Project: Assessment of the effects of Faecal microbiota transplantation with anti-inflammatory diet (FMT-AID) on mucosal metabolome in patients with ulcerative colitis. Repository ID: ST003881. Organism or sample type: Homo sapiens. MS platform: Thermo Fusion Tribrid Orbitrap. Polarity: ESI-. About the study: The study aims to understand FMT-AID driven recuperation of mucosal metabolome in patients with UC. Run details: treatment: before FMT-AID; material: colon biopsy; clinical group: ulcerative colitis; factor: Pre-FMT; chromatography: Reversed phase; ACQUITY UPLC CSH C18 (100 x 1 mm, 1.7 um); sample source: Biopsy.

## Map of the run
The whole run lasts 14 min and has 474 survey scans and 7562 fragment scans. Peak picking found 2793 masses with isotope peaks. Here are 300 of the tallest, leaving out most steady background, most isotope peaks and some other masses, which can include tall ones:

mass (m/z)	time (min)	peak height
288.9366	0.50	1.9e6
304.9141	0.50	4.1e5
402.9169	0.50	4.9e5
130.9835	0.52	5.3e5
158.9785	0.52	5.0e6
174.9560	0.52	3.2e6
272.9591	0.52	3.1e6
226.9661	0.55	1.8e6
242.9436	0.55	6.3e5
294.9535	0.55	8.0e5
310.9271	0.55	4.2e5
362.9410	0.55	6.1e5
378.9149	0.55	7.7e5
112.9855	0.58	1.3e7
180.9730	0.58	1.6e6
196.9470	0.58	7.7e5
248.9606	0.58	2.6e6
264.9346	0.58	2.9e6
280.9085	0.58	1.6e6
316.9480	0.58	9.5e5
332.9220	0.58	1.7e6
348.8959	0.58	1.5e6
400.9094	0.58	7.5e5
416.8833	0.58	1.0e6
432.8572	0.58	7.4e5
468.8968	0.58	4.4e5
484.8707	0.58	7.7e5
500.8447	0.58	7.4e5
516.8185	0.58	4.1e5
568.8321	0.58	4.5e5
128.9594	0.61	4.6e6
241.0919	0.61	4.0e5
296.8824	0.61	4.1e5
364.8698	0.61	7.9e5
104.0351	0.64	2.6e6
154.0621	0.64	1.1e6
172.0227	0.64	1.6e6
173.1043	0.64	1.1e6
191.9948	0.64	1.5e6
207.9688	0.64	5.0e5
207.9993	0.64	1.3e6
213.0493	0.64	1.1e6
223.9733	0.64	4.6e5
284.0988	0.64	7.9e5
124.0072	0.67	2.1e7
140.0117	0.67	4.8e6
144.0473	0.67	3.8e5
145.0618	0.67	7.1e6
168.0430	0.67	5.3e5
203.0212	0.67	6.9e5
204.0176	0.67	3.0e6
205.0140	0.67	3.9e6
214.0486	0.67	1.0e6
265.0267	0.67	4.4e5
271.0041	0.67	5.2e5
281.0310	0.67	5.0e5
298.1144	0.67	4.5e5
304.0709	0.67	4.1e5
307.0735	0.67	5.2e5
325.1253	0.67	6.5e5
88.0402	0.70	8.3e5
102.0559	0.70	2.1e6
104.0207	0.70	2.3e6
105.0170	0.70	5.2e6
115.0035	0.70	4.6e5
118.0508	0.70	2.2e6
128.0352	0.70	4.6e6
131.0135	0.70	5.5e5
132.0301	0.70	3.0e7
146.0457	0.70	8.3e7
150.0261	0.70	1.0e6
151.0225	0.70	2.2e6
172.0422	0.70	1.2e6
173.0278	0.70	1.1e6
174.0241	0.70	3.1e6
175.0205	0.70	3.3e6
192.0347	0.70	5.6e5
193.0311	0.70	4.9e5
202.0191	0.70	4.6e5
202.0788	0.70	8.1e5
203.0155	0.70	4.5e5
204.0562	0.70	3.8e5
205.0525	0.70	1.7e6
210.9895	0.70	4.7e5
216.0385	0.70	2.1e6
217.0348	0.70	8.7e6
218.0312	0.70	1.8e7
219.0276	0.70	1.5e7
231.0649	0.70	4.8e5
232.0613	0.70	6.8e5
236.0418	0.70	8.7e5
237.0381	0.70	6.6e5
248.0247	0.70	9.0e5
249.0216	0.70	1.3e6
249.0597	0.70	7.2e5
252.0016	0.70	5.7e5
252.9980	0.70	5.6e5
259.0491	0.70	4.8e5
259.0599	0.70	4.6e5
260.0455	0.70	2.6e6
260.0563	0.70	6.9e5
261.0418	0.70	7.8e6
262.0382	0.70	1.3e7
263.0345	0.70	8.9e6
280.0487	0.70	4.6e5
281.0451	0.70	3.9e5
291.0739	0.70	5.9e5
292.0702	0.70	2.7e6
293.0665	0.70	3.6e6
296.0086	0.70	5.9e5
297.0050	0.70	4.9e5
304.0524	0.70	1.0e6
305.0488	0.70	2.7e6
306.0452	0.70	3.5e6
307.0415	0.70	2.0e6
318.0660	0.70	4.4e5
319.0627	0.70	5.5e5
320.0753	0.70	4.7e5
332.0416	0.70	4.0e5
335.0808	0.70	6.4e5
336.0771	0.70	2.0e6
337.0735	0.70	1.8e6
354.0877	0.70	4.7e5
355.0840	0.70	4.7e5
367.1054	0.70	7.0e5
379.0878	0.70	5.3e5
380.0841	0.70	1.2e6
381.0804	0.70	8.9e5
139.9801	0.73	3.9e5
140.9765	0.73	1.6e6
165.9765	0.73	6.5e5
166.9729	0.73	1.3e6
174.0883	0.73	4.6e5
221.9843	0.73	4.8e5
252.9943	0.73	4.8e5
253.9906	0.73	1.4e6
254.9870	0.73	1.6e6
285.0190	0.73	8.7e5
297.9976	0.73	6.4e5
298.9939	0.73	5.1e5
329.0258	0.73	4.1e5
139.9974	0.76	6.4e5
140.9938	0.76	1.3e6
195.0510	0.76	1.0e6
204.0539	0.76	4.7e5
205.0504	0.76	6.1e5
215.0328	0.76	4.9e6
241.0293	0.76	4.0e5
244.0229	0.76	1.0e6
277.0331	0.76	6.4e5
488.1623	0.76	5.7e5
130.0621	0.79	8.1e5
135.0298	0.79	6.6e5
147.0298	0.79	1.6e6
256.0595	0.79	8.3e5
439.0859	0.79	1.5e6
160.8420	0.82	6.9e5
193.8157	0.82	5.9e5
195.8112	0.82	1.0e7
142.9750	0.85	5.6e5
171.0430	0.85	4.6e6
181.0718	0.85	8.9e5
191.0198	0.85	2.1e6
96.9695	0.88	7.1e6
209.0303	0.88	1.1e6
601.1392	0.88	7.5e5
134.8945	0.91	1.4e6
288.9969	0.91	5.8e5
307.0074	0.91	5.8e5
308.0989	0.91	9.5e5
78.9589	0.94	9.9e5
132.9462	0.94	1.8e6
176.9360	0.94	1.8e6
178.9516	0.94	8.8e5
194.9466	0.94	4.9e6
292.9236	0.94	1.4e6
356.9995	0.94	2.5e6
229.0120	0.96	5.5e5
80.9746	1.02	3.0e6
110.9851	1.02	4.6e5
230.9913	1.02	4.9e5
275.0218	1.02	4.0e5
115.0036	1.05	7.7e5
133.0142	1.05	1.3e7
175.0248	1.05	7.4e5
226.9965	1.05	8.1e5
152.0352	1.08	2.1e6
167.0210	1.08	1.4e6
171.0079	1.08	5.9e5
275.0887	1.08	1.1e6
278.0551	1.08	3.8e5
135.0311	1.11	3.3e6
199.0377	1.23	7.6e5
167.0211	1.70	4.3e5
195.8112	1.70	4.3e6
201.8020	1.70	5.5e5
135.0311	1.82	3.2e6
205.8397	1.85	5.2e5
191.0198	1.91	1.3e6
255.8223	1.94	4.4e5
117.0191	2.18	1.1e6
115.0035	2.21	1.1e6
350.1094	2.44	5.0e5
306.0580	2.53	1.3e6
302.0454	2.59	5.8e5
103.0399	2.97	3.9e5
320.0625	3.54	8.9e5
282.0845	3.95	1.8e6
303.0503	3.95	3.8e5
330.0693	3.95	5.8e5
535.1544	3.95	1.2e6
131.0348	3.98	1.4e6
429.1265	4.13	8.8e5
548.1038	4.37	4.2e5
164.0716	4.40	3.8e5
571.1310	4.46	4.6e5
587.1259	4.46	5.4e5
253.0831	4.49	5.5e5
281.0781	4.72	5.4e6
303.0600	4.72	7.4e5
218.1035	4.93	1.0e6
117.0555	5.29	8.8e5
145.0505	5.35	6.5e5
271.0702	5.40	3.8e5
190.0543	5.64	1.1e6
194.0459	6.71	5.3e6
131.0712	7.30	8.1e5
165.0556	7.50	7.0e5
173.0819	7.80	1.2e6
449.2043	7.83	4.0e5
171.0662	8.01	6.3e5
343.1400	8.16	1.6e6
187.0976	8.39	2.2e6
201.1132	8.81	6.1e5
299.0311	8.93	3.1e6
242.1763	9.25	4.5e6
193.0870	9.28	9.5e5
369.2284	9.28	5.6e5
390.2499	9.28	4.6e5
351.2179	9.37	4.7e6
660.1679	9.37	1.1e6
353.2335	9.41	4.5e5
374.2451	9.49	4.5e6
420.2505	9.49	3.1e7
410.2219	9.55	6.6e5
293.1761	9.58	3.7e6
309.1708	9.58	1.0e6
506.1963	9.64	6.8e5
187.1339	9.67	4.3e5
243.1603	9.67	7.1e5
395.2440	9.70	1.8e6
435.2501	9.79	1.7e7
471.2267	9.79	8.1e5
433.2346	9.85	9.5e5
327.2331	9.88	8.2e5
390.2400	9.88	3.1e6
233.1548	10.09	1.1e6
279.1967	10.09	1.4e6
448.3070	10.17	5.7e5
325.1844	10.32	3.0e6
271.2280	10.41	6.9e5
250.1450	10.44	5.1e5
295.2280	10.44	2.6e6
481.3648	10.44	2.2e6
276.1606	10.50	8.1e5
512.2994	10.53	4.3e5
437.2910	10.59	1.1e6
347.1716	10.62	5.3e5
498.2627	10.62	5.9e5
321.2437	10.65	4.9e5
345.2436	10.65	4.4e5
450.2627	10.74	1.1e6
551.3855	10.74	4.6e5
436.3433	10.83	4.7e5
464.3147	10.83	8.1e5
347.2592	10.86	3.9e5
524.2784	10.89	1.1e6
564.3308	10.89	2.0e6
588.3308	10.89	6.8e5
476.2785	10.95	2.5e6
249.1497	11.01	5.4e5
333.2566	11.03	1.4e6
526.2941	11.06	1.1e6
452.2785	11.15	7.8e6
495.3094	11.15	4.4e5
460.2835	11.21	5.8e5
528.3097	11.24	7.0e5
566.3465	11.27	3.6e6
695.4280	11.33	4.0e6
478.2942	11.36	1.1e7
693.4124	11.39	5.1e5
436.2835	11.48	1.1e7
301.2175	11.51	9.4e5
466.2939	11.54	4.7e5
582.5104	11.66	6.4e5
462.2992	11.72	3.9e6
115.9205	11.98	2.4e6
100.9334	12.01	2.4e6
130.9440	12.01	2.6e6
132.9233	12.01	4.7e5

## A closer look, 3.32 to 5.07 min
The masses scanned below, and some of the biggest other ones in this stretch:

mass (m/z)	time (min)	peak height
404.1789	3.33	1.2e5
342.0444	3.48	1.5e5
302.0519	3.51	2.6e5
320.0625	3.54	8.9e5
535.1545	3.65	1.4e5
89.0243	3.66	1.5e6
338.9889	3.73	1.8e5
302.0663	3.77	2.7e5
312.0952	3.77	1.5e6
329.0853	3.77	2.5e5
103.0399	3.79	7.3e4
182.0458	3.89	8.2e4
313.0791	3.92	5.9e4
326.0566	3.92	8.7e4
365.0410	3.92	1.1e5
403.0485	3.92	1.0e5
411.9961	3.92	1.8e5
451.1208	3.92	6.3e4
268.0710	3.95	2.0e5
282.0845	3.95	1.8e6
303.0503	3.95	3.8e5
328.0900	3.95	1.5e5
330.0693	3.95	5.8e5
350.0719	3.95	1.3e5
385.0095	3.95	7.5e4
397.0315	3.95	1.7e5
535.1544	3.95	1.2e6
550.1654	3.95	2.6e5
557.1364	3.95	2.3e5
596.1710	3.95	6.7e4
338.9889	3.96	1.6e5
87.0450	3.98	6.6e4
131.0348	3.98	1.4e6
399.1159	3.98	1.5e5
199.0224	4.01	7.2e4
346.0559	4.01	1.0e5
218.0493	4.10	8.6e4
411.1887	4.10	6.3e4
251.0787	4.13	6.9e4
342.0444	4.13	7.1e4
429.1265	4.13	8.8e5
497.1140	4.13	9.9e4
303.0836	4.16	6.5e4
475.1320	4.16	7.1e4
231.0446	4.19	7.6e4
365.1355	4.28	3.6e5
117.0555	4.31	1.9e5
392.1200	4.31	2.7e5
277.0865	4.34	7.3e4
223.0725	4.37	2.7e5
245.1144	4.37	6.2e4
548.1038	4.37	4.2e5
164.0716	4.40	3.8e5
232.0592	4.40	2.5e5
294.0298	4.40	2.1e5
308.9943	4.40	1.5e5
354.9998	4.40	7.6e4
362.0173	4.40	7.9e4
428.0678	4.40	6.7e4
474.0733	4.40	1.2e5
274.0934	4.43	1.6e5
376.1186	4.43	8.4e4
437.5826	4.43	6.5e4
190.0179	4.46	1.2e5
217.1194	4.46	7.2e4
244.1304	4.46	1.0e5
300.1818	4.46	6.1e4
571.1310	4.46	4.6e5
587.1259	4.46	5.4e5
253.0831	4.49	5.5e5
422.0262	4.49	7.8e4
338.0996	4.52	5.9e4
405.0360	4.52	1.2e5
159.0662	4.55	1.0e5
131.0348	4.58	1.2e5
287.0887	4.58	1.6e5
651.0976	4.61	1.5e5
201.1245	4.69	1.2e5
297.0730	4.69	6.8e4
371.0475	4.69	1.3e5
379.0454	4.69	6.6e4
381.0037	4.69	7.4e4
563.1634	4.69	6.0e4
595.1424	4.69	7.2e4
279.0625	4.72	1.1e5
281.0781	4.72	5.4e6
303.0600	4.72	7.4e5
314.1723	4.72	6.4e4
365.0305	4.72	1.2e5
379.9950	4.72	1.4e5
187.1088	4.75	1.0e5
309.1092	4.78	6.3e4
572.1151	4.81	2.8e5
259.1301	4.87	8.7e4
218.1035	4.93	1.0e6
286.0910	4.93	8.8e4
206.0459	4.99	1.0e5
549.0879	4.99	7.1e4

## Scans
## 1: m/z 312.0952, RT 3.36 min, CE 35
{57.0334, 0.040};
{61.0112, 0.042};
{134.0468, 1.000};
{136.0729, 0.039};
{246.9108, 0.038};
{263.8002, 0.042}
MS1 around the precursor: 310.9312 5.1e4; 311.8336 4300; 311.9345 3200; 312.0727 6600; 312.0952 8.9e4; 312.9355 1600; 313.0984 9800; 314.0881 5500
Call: [M+HCOO]- of C10H13N5O4; best candidate, uncertain: Adenosine, Nc1ncnc2c1ncn2C1OC(CO)C(O)C1O. Confidence 0.53.
Peak assignments: 134.0468 C5H4N5-
Structure candidates for C10H13N5O4 [M+HCOO]-, most likely first: 0.53 Adenosine, Nc1ncnc2c1ncn2C1OC(CO)C(O)C1O | 0.47 not listed

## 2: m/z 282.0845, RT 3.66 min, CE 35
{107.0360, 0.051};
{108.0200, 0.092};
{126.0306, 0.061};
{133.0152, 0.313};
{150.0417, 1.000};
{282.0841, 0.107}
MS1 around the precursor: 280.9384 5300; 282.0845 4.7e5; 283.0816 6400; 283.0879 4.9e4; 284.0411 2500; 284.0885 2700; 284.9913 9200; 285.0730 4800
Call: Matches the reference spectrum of Guanosine. Formula C10H13N5O5, ion [M-H]-, structure C1(CO)OC(n2cnc3c(O)nc(=N)[nH]c32)C(O)C1O. (Nucleosides, nucleotides, and analogues > Purine nucleosides).
Peak assignments: 107.0360 C4H3N4- | 108.0200 C4H2N3O- | 126.0306 C4H4N3O2- | 150.0417 C5H4N5O- from *n1cnc2c(O)nc(=N)[nH]c21 | 282.0841 C10H12N5O5- precursor

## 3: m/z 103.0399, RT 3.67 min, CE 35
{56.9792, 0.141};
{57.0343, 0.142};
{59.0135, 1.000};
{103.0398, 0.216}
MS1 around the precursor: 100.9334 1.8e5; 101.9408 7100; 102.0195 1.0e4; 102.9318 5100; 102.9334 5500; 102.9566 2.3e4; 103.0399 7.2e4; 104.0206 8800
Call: Ion formula C4H7O3-; adduct and structure open. Confidence 0.98.
Peak assignments: 57.0343 C3H5O- (CH2O2 lost) | 59.0135 C2H3O2- (C2H4O lost) | 103.0398 C4H7O3- precursor

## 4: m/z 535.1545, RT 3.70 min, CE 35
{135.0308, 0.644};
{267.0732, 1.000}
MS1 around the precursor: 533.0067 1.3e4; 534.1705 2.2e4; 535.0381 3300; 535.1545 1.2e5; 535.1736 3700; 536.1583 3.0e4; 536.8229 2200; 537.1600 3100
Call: Ion formula C20H23N8O10-; adduct and structure open. Confidence 0.99.
Peak assignments: 135.0308 C5H3N4O- | 267.0732 C10H11N4O5-

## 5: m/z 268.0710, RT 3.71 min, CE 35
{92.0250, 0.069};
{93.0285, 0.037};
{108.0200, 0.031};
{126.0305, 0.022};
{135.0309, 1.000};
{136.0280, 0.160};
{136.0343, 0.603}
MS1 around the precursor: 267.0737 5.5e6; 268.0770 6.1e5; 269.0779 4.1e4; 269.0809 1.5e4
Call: Not annotated. The spectrum may be mixed.

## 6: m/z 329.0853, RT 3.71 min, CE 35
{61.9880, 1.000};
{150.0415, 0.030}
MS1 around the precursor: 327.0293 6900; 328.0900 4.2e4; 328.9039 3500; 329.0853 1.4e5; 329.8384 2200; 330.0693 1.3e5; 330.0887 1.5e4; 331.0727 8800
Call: This mass peaks at the same time as that of scan 1, and together they fit one molecule, C10H13N5O4, as [M+HCOO]- there and [M+NO3]- here. Going by this scan only: Not annotated.

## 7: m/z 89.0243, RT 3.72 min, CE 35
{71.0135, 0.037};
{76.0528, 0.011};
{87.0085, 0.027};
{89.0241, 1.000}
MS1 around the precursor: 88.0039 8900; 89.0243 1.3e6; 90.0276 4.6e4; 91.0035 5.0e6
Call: C3H5O3-; most likely C3H6O3 as [M-H]-. No structure assigned.

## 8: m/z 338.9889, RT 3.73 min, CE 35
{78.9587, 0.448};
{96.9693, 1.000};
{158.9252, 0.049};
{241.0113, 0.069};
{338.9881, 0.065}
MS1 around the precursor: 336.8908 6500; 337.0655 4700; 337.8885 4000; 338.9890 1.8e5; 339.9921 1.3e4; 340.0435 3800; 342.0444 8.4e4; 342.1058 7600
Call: C6H13O12P2-; most likely C6H14O12P2 as [M-H]-. No structure assigned. Confidence 0.99. Class: Organooxygen compounds.
Peak assignments: 78.9587 O3P- | 96.9693 H2O4P- | 241.0113 C6H10O8P- (H3PO4 lost) | 338.9881 C6H13O12P2- precursor

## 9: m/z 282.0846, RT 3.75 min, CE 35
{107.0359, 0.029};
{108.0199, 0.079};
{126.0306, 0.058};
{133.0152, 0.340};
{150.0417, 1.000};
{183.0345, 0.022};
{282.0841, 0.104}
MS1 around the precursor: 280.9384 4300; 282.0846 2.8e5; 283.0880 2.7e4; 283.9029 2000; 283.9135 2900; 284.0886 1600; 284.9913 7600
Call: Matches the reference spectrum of Guanosine. Formula C10H13N5O5, ion [M-H]-, structure OCC1OC(n2cnc3c(O)nc(=N)[nH]c32)C(O)C1O. Stereochemistry is not determined.
Peak assignments: 107.0359 C4H3N4- | 108.0199 C4H2N3O- | 126.0306 C4H4N3O2- | 150.0417 C5H4N5O- from *n1cnc2c(O)nc(=N)[nH]c21 | 282.0841 C10H12N5O5- precursor

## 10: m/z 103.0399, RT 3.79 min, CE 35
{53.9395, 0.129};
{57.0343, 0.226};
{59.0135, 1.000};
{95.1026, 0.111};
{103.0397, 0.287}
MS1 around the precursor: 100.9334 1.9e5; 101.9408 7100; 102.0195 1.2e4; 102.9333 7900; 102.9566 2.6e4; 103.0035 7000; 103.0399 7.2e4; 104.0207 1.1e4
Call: Ion formula C4H7O3-; adduct and structure open. Confidence 0.97.
Peak assignments: 57.0343 C3H5O- (CH2O2 lost) | 59.0135 C2H3O2- (C2H4O lost) | 103.0397 C4H7O3- precursor

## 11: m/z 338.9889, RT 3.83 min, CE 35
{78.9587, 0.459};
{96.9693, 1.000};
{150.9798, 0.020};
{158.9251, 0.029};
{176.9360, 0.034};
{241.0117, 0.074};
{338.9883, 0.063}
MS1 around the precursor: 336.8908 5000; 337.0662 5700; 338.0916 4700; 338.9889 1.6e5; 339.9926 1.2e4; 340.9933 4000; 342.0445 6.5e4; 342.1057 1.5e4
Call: C6H13O12P2-; most likely C6H14O12P2 as [M-H]-. No structure assigned. Confidence 0.99. Class: Organooxygen compounds.
Peak assignments: 78.9587 O3P- | 96.9693 H2O4P- | 241.0117 C6H10O8P- (H3PO4 lost) | 338.9883 C6H13O12P2- precursor

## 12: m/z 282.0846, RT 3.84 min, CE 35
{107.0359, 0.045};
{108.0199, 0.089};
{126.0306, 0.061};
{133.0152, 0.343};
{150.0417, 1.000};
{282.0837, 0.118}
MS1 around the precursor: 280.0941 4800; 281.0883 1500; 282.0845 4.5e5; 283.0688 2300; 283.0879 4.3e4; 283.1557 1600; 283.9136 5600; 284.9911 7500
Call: C10H13N5O5, seen as [M-H]-. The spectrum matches Guanosine, N=c1nc(O)c2ncn(C3OC(CO)C(O)C3O)c2[nH]1 (MSI level 2).
Peak assignments: 107.0359 C4H3N4- | 108.0199 C4H2N3O- | 126.0306 C4H4N3O2- | 150.0417 C5H4N5O- from *n1cnc2c(O)nc(=N)[nH]c21 | 282.0837 C10H12N5O5- precursor

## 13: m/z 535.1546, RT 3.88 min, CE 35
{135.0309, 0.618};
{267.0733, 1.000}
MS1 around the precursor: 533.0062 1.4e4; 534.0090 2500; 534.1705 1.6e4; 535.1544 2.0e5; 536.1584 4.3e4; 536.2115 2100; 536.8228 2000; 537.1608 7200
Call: Ion formula C20H23N8O10-; adduct and structure open. Confidence 0.99. Class: Purine nucleosides.
Peak assignments: 135.0309 C5H3N4O-

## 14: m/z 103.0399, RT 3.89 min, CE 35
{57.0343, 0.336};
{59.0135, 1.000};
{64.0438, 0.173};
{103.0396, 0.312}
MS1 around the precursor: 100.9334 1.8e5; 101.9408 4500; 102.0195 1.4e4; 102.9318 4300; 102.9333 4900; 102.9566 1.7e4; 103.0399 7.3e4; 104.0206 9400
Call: Ion formula C4H7O3-; adduct and structure open. Confidence 0.99.
Peak assignments: 57.0343 C3H5O- (CH2O2 lost) | 59.0135 C2H3O2- (C2H4O lost) | 103.0396 C4H7O3- precursor

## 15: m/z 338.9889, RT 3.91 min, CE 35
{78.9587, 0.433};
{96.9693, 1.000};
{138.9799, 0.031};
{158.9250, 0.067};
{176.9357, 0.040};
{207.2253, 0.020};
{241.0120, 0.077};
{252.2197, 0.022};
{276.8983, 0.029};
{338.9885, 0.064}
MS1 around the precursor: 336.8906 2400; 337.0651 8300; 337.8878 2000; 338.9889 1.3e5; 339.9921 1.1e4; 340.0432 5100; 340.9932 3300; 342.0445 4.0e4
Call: C6H13O12P2-; most likely C6H14O12P2 as [M-H]-. No structure assigned. Confidence 0.99. Class: Organooxygen compounds.
Peak assignments: 78.9587 O3P- | 96.9693 H2O4P- | 241.0120 C6H10O8P- (H3PO4 lost) | 338.9885 C6H13O12P2- precursor

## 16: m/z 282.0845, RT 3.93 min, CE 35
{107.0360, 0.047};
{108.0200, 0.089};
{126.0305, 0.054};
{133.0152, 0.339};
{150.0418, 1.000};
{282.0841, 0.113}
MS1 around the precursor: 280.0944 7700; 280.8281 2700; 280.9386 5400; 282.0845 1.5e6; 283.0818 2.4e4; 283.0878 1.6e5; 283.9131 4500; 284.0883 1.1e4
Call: [M-H]-, C10H13N5O5, N=c1nc(O)c2ncn(C3OC(CO)C(O)C3O)c2[nH]1, Guanosine [level 2].
Peak assignments: 107.0360 C4H3N4- | 108.0200 C4H2N3O- | 126.0305 C4H4N3O2- | 150.0418 C5H4N5O- from *n1cnc2c(O)nc(=N)[nH]c21 | 282.0841 C10H12N5O5- precursor

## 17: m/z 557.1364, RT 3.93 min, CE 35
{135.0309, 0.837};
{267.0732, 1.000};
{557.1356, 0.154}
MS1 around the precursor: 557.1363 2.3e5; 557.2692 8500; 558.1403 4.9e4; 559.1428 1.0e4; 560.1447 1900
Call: Ion formula C20H22N8NaO10-; adduct and structure open. Another ion of the same compound would help confirm this. Confidence 0.97.
Peak assignments: 135.0309 C5H3N4O- | 557.1356 C20H22N8NaO10- precursor

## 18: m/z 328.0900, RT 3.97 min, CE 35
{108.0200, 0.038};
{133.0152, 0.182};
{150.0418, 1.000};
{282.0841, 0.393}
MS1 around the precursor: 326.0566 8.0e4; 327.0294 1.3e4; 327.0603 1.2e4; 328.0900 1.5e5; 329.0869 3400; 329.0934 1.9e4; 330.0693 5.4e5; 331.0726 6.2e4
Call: This mass peaks at the same time as that of scan 2, and the two masses fit one molecule, C10H13N5O5, as [M-H]- there and [M+HCOO]- here. So this ion is probably C11H14N5O7-.
Peak assignments: 150.0418 C5H4N5O- | 282.0841 C10H12N5O5- (CH2O2 lost)

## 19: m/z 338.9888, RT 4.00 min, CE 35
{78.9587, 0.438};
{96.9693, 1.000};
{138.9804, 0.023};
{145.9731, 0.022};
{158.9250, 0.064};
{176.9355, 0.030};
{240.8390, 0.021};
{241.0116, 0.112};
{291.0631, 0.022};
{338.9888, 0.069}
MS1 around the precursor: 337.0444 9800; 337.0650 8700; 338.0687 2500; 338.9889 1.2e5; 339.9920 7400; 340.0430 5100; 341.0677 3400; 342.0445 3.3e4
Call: C6H13O12P2-; most likely C6H14O12P2 as [M-H]-. No structure assigned. Confidence 0.99.
Peak assignments: 78.9587 O3P- | 96.9693 H2O4P- | 241.0116 C6H10O8P- (H3PO4 lost) | 338.9888 C6H13O12P2- precursor

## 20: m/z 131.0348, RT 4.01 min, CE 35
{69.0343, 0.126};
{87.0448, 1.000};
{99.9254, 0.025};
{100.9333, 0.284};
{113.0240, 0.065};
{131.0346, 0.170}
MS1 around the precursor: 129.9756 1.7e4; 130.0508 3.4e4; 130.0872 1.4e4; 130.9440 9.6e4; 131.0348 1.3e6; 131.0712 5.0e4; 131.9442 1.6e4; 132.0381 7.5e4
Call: Ion formula C5H7O4-; adduct and structure open. Confidence 1.00. Class: Fatty Acyls.
Peak assignments: 69.0343 C4H5O- (CH2O3 lost) | 87.0448 C4H7O2- (CO2 lost) | 113.0240 C5H5O3- (H2O lost) | 131.0346 C5H7O4- precursor

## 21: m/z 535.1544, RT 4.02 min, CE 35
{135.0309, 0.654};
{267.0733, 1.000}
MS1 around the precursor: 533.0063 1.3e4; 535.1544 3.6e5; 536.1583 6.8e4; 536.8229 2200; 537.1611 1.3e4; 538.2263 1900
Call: Ion formula C20H23N8O10-; adduct and structure open. Confidence 0.99.
Peak assignments: 135.0309 C5H3N4O-

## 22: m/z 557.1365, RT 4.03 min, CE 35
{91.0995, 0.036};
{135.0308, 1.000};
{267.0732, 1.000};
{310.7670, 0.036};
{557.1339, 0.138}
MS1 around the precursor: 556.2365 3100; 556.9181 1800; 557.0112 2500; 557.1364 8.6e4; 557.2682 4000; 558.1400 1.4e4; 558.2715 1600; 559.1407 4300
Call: Ion formula C20H22N8NaO10-; adduct and structure open. Another ion of the same compound would help confirm this. Confidence 0.97.
Peak assignments: 135.0308 C5H3N4O- | 267.0732 C10H11N4O5- | 557.1339 C20H22N8NaO10- precursor

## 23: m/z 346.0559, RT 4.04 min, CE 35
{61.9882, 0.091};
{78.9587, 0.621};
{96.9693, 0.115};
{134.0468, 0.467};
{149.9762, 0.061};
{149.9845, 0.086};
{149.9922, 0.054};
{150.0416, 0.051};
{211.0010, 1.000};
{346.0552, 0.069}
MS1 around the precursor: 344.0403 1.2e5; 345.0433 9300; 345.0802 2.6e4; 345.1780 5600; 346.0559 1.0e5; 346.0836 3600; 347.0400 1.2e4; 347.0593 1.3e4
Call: Ion formula C10H13N5O7P-; adduct and structure open. Confidence 1.00. Class: Purine nucleotides.
Peak assignments: 78.9587 O3P- | 96.9693 H2O4P- | 134.0468 C5H4N5- | 150.0416 C5H4N5O- | 211.0010 C5H8O7P- | 346.0552 C10H13N5O7P- precursor

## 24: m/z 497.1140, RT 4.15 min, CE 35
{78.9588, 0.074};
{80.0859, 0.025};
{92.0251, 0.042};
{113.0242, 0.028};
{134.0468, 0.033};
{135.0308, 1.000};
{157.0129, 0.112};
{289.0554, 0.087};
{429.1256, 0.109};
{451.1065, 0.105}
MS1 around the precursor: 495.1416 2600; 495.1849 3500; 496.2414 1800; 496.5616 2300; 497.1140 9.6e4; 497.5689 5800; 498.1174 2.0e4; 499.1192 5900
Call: Ion formula C17H22N4NaO12-; adduct and structure open. Another ion of the same compound would help confirm this. Confidence 0.94.
Peak assignments: 92.0251 C4H2N3- | 135.0308 C5H3N4O- | 429.1256 C16H21N4O10- (CHNaO2 lost) | 451.1065 C16H20N4NaO10- (CH2O2 lost)

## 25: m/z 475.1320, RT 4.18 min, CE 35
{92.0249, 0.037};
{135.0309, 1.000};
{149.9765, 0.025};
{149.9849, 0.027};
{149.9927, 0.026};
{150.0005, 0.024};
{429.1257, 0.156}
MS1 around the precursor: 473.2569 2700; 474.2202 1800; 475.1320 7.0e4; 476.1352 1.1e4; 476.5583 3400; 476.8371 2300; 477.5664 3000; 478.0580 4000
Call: Ion formula C17H23N4O12-; adduct and structure open. Confidence 0.99. Class: Purine nucleosides.
Peak assignments: 135.0309 C5H3N4O- | 429.1257 C16H21N4O10- (CH2O2 lost)

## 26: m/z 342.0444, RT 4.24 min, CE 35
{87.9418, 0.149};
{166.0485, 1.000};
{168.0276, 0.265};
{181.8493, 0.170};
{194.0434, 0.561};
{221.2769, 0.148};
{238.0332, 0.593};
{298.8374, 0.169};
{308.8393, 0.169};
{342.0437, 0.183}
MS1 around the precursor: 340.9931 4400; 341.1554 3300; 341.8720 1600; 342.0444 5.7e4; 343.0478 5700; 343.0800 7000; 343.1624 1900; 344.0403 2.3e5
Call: C11H13NNaO10-; most likely C11H15NO10 as [M+Na-2H]-. No structure assigned. Confidence 0.93. Class: Carboxylic acids and derivatives. Another ion of the same compound would help confirm this.
Peak assignments: 166.0485 C6H9NNaO3- | 168.0276 C5H7NNaO4- | 194.0434 C7H9NNaO4- | 238.0332 C8H9NNaO6- | 342.0437 C11H13NNaO10- precursor

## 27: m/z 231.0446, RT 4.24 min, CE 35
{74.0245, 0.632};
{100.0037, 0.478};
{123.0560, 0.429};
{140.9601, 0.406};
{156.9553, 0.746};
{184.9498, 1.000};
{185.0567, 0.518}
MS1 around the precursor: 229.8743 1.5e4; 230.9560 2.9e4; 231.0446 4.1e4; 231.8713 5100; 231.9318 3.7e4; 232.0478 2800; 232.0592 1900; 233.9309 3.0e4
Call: C8H11N2O4S-; most likely C8H12N2O4S as [M-H]-. No structure assigned. Some main peaks are unassigned, so the spectrum may be mixed.

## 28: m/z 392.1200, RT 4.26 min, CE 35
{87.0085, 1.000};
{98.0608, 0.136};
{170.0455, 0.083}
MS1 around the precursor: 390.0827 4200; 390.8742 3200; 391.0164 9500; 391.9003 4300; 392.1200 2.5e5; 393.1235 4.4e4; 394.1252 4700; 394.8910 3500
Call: C15H22NO11-; most likely C15H23NO11 as [M-H]-. No structure assigned. Confidence 0.92.
Peak assignments: 87.0085 C3H3O3- | 98.0608 C5H8NO- | 170.0455 C7H8NO4-
Structure candidates for C15H23NO11 [M-H]-, most likely first: 0.18 CC(=O)NC1C(O)CC(O)(C(=O)O)OC1C(O)C(COC(C)=O)OC(C)=O | 0.12 CC(=O)NC1C(O)CC(O)(C(=O)O)OC1C(OC(C)=O)C(O)COC(C)=O | 0.03 CC(=O)NC(C(O)CC(=O)C(=O)O)C(O)C(OC(C)=O)C(O)COC(C)=O | 0.67 not listed

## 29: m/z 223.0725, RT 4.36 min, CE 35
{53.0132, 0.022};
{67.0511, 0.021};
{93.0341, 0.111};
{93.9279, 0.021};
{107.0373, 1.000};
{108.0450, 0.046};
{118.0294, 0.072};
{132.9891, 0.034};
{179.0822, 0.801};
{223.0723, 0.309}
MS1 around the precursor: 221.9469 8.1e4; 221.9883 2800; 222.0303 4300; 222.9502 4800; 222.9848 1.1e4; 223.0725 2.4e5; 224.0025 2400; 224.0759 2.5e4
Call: C10H11N2O4-; most likely C10H12N2O4 as [M-H]-. No structure assigned. Confidence 1.00.
Peak assignments: 93.0341 C6H5O- | 107.0373 C6H5NO-• | 108.0450 C6H6NO- | 118.0294 C7H4NO- | 179.0822 C9H11N2O2- (CO2 lost) | 223.0723 C10H11N2O4- precursor
Structure candidates for C10H12N2O4 [M-H]-, most likely first: 0.22 5-[[(2R)-2-aminopropanoyl]amino]-2-hydroxybenzoic acid, CC(N)C(=O)Nc1ccc(O)c(C(=O)O)c1 | 0.04 2-hydroxy-5-[[2-(methylamino)acetyl]amino]benzoic acid, CNCC(=O)Nc1ccc(O)c(C(=O)O)c1 | 0.03 2-[(5-amino-2-hydroxybenzoyl)amino]propanoic acid, CC(NC(=O)c1cc(N)ccc1O)C(=O)O | 0.71 not listed

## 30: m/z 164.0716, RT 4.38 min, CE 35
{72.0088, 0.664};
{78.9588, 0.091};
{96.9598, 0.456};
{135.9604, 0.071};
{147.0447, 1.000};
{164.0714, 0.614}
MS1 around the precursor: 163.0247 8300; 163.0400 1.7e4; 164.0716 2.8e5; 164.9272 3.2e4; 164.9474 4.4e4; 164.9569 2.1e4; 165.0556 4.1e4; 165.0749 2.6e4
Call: Likely Phenylalanine, NC(Cc1ccccc1)C(=O)O (C9H11NO2, [M-H]-). Confidence 0.84. Class: Carboxylic acids and derivatives.
Peak assignments: 72.0088 C2H2NO2- (C7H8 lost) | 147.0447 C9H7O2- (NH3 lost) | 164.0714 C9H10NO2- precursor
Structure candidates for C9H11NO2 [M-H]-, most likely first: 0.84 Phenylalanine, NC(Cc1ccccc1)C(=O)O | 0.16 not listed

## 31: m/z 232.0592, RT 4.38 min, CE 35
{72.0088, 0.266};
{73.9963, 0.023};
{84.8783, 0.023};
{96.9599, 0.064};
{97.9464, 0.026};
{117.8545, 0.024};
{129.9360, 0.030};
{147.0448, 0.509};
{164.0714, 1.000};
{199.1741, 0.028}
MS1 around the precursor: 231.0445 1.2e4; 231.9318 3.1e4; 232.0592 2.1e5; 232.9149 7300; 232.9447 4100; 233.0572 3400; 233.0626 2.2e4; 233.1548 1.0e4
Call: Appears at about the same time as scan 30, and the two masses fit one molecule, C9H11NO2, as [M-H]- there and [M-H+HCOONa]- here. Phenylalanine, NC(Cc1ccccc1)C(=O)O; C9H11NO2, [M-H+HCOONa]-. No standard was run. Another ion of the same compound would help confirm this. Confidence 0.92.
Peak assignments: 72.0088 C2H2NO2- | 147.0448 C9H7O2- from *C(Cc1ccccc1)C(=O)O | 164.0714 C9H10NO2- (CHNaO2 lost)

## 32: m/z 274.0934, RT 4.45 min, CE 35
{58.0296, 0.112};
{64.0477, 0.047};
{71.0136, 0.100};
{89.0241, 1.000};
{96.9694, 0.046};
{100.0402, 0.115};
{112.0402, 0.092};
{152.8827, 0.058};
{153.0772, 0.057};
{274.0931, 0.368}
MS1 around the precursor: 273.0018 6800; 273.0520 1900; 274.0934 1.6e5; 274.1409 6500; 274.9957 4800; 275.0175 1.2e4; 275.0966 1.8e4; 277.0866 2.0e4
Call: C11H16NO7-; most likely C11H17NO7 as [M-H]-. No structure assigned. Confidence 0.95.
Peak assignments: 58.0296 C2H4NO- | 71.0136 C3H3O2- | 89.0241 C3H5O3- | 100.0402 C4H6NO2- | 112.0402 C5H6NO2- | 153.0772 C5H13O5- | 274.0931 C11H16NO7- precursor
Structure candidates for C11H17NO7 [M-H]-, most likely first: 0.43 CC(O)=NC1C2OCC(O2)C(O)C1OC(C)C(=O)O | 0.06 CC(=O)NC1C2COC(O2)C(O)C1OC(C)C(=O)O | 0.51 not listed

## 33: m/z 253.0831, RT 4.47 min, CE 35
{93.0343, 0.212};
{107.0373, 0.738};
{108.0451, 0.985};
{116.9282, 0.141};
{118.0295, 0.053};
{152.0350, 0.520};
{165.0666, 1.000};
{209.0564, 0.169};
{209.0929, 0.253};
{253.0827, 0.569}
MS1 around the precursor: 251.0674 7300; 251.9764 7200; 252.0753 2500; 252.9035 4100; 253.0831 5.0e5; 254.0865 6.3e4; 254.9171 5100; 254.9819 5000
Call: C11H13N2O5-; most likely C11H14N2O5 as [M-H]-. No structure assigned. Confidence 1.00.
Peak assignments: 93.0343 C6H5O- | 107.0373 C6H5NO-• | 108.0451 C6H6NO- | 118.0295 C7H4NO- | 152.0350 C7H6NO3- | 165.0666 C8H9N2O2- (C3H4O3 lost) | 209.0564 C9H9N2O4- (C2H4O lost) | 209.0929 C10H13N2O3- (CO2 lost) | 253.0827 C11H13N2O5- precursor
Structure candidates for C11H14N2O5 [M-H]-, most likely first: 0.22 CC(O)C(N)C(=O)Nc1ccc(O)c(C(=O)O)c1 (in silico) | 0.78 not listed

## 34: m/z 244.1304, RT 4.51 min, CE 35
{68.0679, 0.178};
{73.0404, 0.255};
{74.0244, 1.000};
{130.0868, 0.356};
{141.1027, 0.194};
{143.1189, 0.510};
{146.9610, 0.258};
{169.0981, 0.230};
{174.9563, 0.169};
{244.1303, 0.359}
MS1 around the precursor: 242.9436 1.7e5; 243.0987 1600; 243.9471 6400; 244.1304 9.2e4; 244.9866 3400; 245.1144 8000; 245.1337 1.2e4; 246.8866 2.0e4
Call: C10H18N3O4-; most likely C10H19N3O4 as [M-H]-. No structure assigned. Confidence 0.98. Class: Carboxylic acids and derivatives.
Peak assignments: 73.0404 C2H5N2O- | 74.0244 C2H4NO2- | 130.0868 C6H12NO2- | 141.1027 C7H13N2O- | 143.1189 C7H15N2O- | 169.0981 C8H13N2O2- (C2H5NO2 lost) | 244.1303 C10H18N3O4- precursor
Structure candidates for C10H19N3O4 [M-H]-, most likely first: 0.37 Gly-Leu-Gly, CC(C)CC(NC(=O)CN)C(=O)NCC(=O)O | 0.05 Gly-Gly-Leu, CC(C)CC(NC(=O)CNC(=O)CN)C(=O)O | 0.58 not listed

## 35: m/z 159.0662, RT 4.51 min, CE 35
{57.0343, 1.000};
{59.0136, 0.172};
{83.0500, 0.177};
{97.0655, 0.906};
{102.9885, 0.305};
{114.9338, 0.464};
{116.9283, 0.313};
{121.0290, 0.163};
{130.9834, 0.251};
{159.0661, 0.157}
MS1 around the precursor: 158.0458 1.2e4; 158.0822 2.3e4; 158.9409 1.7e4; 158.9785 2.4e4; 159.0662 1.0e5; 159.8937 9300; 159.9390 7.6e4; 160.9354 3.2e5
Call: Ion formula C7H11O4-; adduct and structure open. Confidence 0.99.
Peak assignments: 57.0343 C3H5O- | 59.0136 C2H3O2- | 83.0500 C5H7O- (C2H4O3 lost) | 97.0655 C6H9O- (CH2O3 lost) | 159.0661 C7H11O4- precursor

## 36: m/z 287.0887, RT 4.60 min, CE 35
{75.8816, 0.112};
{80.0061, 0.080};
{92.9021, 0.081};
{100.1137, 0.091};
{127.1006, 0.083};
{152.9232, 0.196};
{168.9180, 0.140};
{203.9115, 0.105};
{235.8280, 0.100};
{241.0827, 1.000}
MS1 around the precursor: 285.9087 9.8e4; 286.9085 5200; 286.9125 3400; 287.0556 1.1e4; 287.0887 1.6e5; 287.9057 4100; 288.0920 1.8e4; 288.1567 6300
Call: Ion formula C11H15N2O7-; adduct and structure open. Confidence 0.99.
Peak assignments: 241.0827 C10H13N2O5- (CH2O2 lost)

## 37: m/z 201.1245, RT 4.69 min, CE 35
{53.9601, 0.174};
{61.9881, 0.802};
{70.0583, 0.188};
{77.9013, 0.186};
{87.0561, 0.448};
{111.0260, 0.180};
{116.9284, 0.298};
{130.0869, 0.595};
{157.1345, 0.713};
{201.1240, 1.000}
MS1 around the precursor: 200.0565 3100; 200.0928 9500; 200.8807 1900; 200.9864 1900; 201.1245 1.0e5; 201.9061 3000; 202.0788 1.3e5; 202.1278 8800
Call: Ion formula C9H17N2O3-; adduct and structure open. Confidence 1.00.
Peak assignments: 87.0561 C3H7N2O- | 130.0869 C6H12NO2- (C3H5NO lost) | 157.1345 C8H17N2O- (CO2 lost) | 201.1240 C9H17N2O3- precursor

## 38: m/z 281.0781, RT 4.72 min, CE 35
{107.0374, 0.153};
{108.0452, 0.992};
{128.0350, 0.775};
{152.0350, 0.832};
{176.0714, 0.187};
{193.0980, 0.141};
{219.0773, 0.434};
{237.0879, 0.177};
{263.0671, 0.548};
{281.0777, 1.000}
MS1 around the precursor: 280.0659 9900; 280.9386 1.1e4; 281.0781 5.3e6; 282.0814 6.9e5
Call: Ion formula C12H13N2O6-; adduct and structure open. Confidence 1.00. Class: Carboxylic acids and derivatives.
Peak assignments: 107.0374 C6H5NO-• | 108.0452 C6H6NO- | 128.0350 C5H6NO3- | 152.0350 C7H6NO3- | 176.0714 C10H10NO2- | 193.0980 C10H13N2O2- (C2O4 lost) | 219.0773 C11H11N2O3- (CH2O3 lost) | 237.0879 C11H13N2O4- (CO2 lost) | 263.0671 C12H11N2O5- (H2O lost) | 281.0777 C12H13N2O6- precursor

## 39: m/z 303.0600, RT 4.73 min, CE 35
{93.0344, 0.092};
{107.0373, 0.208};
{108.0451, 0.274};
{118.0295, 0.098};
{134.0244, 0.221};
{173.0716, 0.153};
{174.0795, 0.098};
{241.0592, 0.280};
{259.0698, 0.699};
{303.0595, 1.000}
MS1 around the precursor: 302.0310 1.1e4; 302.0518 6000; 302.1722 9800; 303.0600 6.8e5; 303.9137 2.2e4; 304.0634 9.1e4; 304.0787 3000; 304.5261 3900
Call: Appears at about the same time as scan 38, and the two masses fit one molecule, C12H14N2O6, as [M-H]- there and [M+Na-2H]- here. That would make the ion C12H12N2NaO6-.
Peak assignments: 93.0344 C6H5O- | 107.0373 C6H5NO-• | 108.0451 C6H6NO- | 118.0295 C7H4NO- | 134.0244 C7H4NO2- | 173.0716 C10H9N2O- | 174.0795 C10H10N2O-• | 241.0592 C11H10N2NaO3- (CH2O3 lost) | 259.0698 C11H12N2NaO4- (CO2 lost) | 303.0595 C12H12N2NaO6- precursor

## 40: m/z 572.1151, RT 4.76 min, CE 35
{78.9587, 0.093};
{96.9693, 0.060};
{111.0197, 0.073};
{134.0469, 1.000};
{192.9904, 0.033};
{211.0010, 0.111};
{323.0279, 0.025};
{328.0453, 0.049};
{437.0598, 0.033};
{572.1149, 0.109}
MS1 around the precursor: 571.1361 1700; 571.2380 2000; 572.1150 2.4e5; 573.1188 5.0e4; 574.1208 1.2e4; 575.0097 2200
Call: C19H23N7O12P-; most likely C19H24N7O12P as [M-H]-. No structure assigned. Confidence 0.99.
Peak assignments: 78.9587 O3P- | 96.9693 H2O4P- | 111.0197 C4H3N2O2- | 134.0469 C5H4N5- | 211.0010 C5H8O7P- | 572.1149 C19H23N7O12P- precursor
Structure candidates for C19H24N7O12P [M-H]-, most likely first: 0.48 Nc1ncnc2c1ncn2C1OC(CO)C(OP(=O)(O)OCC2OC(n3ccc(=O)[nH]c3=O)C(O)C2O)C1O | 0.15 Uridylyladenosine, Nc1ncnc2c1ncn2C1OC(COP(=O)(O)OC2C(CO)OC(n3ccc(=O)[nH]c3=O)C2O)C(O)C1O | 0.07 Nc1ncnc2c1ncn2C1OC(CO)C(O)C1OP(=O)(O)OCC1OC(n2ccc(=O)[nH]c2=O)C(O)C1O | 0.05 Nc1ncnc2c1ncn2C1OC(COP(=O)(O)OC2C(O)C(CO)OC2n2ccc(O)nc2=O)C(O)C1O | 0.25 not listed

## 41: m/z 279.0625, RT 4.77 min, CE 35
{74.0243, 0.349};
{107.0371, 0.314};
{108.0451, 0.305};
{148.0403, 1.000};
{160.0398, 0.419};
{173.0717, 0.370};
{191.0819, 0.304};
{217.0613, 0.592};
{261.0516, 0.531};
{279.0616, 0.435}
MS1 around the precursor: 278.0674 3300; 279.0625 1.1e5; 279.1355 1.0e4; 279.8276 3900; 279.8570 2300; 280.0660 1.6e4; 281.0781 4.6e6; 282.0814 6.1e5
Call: C12H11N2O6-; most likely C12H12N2O6 as [M-H]-. No structure assigned. Confidence 0.94. Class: Carboxylic acids and derivatives.
Peak assignments: 74.0243 C2H4NO2- | 107.0371 C6H5NO-• | 108.0451 C6H6NO- | 148.0403 C8H6NO2- | 160.0398 C9H6NO2- | 173.0717 C10H9N2O- | 191.0819 C10H11N2O2- (C2O4 lost) | 217.0613 C11H9N2O3- (CH2O3 lost) | 261.0516 C12H9N2O5- (H2O lost) | 279.0616 C12H11N2O6- precursor

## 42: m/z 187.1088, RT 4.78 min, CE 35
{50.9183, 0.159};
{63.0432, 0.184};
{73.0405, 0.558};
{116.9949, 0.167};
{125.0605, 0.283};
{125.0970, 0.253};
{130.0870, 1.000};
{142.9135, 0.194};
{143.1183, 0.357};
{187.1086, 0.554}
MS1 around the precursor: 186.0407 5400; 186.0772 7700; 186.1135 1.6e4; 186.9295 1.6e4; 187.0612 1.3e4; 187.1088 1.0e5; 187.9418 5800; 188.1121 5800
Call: C8H15N2O3-; most likely C8H16N2O3 as [M-H]-. No structure assigned. Confidence 0.95. Class: Carboxylic acids and derivatives.
Peak assignments: 73.0405 C2H5N2O- | 125.0605 C7H9O2- (CH6N2O lost) | 130.0870 C6H12NO2- (C2H3NO lost) | 143.1183 C7H15N2O- (CO2 lost) | 187.1086 C8H15N2O3- precursor
Structure candidates for C8H16N2O3 [M-H]-, most likely first: 0.37 Gly-Leu, CC(C)CC(NC(=O)CN)C(=O)O | 0.06 Gly-Ile, CCC(C)C(NC(=O)CN)C(=O)O | 0.57 not listed

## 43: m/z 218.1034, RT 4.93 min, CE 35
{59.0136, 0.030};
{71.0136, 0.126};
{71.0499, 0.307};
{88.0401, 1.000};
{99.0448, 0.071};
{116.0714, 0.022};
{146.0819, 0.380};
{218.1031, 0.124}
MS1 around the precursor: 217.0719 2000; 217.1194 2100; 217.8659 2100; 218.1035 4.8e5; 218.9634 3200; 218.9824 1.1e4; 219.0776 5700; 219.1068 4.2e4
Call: pantothenic acid, C9H17NO5, [M-H]-, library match (level 2). SMILES CC(C)(CO)C(O)C(=O)NCCC(=O)O. (Organic oxygen compounds > Organooxygen compounds).
Peak assignments: 59.0136 C2H3O2- acetate or sugar cross-ring ion | 71.0136 C3H3O2- | 71.0499 C4H7O- from *C(C)(C)CO | 88.0401 C3H6NO2- | 99.0448 C5H7O2- | 116.0714 C5H10NO2- | 146.0819 C6H12NO3- from *NC(=O)C(O)C(C)(C)CO | 218.1031 C9H16NO5- precursor

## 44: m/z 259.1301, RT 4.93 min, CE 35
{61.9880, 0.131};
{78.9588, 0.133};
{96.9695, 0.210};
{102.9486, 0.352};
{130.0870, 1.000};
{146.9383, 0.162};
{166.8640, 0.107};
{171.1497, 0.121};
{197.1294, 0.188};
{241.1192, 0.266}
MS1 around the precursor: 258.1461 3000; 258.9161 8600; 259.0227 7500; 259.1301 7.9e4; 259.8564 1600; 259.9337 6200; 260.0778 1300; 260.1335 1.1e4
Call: Ion formula C11H19N2O5-; adduct and structure open. Confidence 1.00. Class: Carboxylic acids and derivatives.
Peak assignments: 130.0870 C6H12NO2- | 171.1497 C9H19N2O- (C2O4 lost) | 197.1294 C10H17N2O2- (CH2O3 lost) | 241.1192 C11H17N2O4- (H2O lost)

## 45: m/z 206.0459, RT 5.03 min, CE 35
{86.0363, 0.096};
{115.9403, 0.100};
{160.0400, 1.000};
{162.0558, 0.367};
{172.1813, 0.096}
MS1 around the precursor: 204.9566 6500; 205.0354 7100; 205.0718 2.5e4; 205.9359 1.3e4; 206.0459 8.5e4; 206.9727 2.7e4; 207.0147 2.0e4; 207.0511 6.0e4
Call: Losses from the precursor: CO2 to 162.0558, CH2O2 to 160.0400.

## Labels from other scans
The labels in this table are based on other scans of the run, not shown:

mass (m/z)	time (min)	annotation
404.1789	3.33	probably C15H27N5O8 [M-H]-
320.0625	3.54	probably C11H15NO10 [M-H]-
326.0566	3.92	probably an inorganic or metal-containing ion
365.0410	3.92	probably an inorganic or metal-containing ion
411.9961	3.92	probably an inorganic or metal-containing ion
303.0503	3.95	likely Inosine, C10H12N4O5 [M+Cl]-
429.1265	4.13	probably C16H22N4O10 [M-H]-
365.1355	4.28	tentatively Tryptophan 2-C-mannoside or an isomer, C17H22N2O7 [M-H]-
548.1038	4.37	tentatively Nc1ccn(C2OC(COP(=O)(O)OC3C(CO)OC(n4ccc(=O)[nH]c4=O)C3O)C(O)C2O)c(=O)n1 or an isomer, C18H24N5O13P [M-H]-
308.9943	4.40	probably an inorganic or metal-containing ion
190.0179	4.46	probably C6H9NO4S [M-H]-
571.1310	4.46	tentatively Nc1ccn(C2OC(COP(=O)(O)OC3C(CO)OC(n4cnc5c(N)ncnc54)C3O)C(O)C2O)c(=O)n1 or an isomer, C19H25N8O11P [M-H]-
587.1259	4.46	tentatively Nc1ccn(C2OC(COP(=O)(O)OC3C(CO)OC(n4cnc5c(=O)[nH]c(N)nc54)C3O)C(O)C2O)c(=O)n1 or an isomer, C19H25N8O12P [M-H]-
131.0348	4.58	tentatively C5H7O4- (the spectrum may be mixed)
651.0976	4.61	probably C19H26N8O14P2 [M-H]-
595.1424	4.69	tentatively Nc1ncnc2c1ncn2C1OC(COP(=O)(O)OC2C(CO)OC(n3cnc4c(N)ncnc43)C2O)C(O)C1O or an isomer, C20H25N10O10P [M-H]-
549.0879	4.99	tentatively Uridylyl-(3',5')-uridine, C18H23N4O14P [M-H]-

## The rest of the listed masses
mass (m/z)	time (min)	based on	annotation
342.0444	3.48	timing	probably [M+Na-2H]- of the molecule that gives 320.0625 (C11H15NO10)
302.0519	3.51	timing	probably [M-H-H2O]- of the molecule that gives 320.0625 (C11H15NO10)
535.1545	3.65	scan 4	C20H23N8O10-
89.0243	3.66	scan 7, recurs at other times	probably C3H6O3 [M-H]- (perhaps background, or a peak's tail)
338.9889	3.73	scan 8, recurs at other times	probably C6H14O12P2 [M-H]- (perhaps background, or a peak's tail)
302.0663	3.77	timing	probably [M+Cl]- of the molecule that gives 312.0952 (tentatively Adenosine)
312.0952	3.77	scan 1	tentatively Adenosine, C10H13N5O4 [M+HCOO]-
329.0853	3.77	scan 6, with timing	probably [M+NO3]- of the molecule that gives 312.0952 (tentatively Adenosine)
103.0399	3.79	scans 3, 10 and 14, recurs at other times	C4H7O3- (perhaps background, or a peak's tail)
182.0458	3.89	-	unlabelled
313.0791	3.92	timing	probably [M+HCOO]- of the molecule that gives 303.0503 (likely Inosine)
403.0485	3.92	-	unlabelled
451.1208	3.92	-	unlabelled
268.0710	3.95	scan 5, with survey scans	probably an isotope peak of 267.0737
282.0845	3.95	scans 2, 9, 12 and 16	putatively Guanosine, C10H13N5O5 [M-H]-
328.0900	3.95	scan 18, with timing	probably [M+HCOO]- of the molecule that gives 282.0845 (putatively Guanosine)
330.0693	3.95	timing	probably [M+NO3]- of the molecule that gives 303.0503 (likely Inosine)
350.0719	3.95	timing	probably [M-H+HCOONa]- of the molecule that gives 282.0845 (putatively Guanosine)
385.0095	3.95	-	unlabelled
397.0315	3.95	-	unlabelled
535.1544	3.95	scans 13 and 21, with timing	probably [2M-H]- of the molecule that gives 303.0503 (likely Inosine)
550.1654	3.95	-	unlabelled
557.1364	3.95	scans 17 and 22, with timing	probably [2M+Na-2H]- of the molecule that gives 303.0503 (likely Inosine)
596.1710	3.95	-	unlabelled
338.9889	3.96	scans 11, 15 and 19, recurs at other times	probably C6H14O12P2 [M-H]- (perhaps background, or a peak's tail)
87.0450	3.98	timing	probably an in-source fragment of the molecule that gives 131.0348 (C5H7O4-)
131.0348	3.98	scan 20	C5H7O4-
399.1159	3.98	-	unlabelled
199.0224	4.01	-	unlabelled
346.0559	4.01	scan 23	C10H13N5O7P-
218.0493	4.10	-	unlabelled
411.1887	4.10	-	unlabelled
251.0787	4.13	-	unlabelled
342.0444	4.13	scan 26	probably C11H15NO10 [M+Na-2H]-
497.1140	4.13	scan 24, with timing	probably [M-H+HCOONa]- of the molecule that gives 429.1265 (C16H22N4O10)
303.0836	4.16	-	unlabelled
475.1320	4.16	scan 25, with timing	probably [M+HCOO]- of the molecule that gives 429.1265 (C16H22N4O10)
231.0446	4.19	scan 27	probably C8H12N2O4S [M-H]- (the spectrum may be mixed)
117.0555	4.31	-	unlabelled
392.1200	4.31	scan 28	probably C15H23NO11 [M-H]-
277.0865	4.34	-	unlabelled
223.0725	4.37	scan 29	probably C10H12N2O4 [M-H]-
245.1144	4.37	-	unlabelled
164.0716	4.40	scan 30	likely Phenylalanine, C9H11NO2 [M-H]-
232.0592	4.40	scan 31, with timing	probably [M-H+HCOONa]- of the molecule that gives 164.0716 (likely Phenylalanine)
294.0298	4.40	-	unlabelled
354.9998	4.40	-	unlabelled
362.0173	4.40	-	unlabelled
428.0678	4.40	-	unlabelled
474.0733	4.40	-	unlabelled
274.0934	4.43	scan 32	probably C11H17NO7 [M-H]-
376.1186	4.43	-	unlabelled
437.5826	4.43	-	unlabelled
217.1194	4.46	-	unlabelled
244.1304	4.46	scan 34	probably C10H19N3O4 [M-H]-
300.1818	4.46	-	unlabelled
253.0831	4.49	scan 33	probably C11H14N2O5 [M-H]-
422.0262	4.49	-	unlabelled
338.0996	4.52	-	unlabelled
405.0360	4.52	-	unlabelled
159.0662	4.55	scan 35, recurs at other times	C7H11O4- (perhaps background, or a peak's tail)
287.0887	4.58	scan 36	C11H15N2O7-
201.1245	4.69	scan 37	C9H17N2O3-
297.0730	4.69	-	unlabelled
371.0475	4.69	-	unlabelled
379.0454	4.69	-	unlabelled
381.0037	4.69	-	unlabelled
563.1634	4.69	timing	probably [2M-H]- of the molecule that gives 303.0600 (C12H14N2O6)
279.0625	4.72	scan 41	probably C12H12N2O6 [M-H]-
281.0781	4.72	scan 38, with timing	probably [M-H]- of the molecule that gives 303.0600 (C12H14N2O6)
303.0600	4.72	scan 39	probably C12H14N2O6 [M+Na-2H]-
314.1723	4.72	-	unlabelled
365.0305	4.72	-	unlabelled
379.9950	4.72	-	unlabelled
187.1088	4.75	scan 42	probably C8H16N2O3 [M-H]-
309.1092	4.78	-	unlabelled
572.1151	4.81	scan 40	probably C19H24N7O12P [M-H]-
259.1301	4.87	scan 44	C11H19N2O5-
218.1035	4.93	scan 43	putatively pantothenic acid, C9H17NO5 [M-H]-
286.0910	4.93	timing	probably [M-H+HCOONa]- of the molecule that gives 218.1035 (putatively pantothenic acid)
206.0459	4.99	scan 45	unlabelled

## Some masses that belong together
- At 3.54 min, 3 masses probably come from one molecule, C11H15NO10: 320.0625 [M-H]-, 342.0444 [M+Na-2H]- and 302.0519 [M-H-H2O]-.
- At 3.77 min, 3 masses probably come from one molecule, tentatively Adenosine (C10H13N5O4): 312.0952 [M+HCOO]-, 302.0663 [M+Cl]- and 329.0853 [M+NO3]-.
- At 3.95 min, 3 masses probably come from one molecule, putatively Guanosine (C10H13N5O5): 282.0845 [M-H]-, 328.0900 [M+HCOO]- and 350.0719 [M-H+HCOONa]-.
- At 3.95 min, 5 masses probably come from one molecule, likely Inosine (C10H12N4O5): 303.0503 [M+Cl]-, 313.0791 [M+HCOO]-, 330.0693 [M+NO3]-, 535.1544 [2M-H]- and 557.1364 [2M+Na-2H]-.
- At 4.13 min, 3 masses probably come from one molecule, C16H22N4O10: 429.1265 [M-H]-, 475.1320 [M+HCOO]- and 497.1140 [M-H+HCOONa]-.
- At 4.40 min, 2 masses probably come from one molecule, likely Phenylalanine (C9H11NO2): 164.0716 [M-H]- and 232.0592 [M-H+HCOONa]-.
- At 4.72 min, 3 masses probably come from one molecule, C12H14N2O6: 303.0600 [M+Na-2H]-, 281.0781 [M-H]- and 563.1634 [2M-H]-.
- At 4.93 min, 2 masses probably come from one molecule, putatively pantothenic acid (C9H17NO5): 218.1035 [M-H]- and 286.0910 [M-H+HCOONa]-.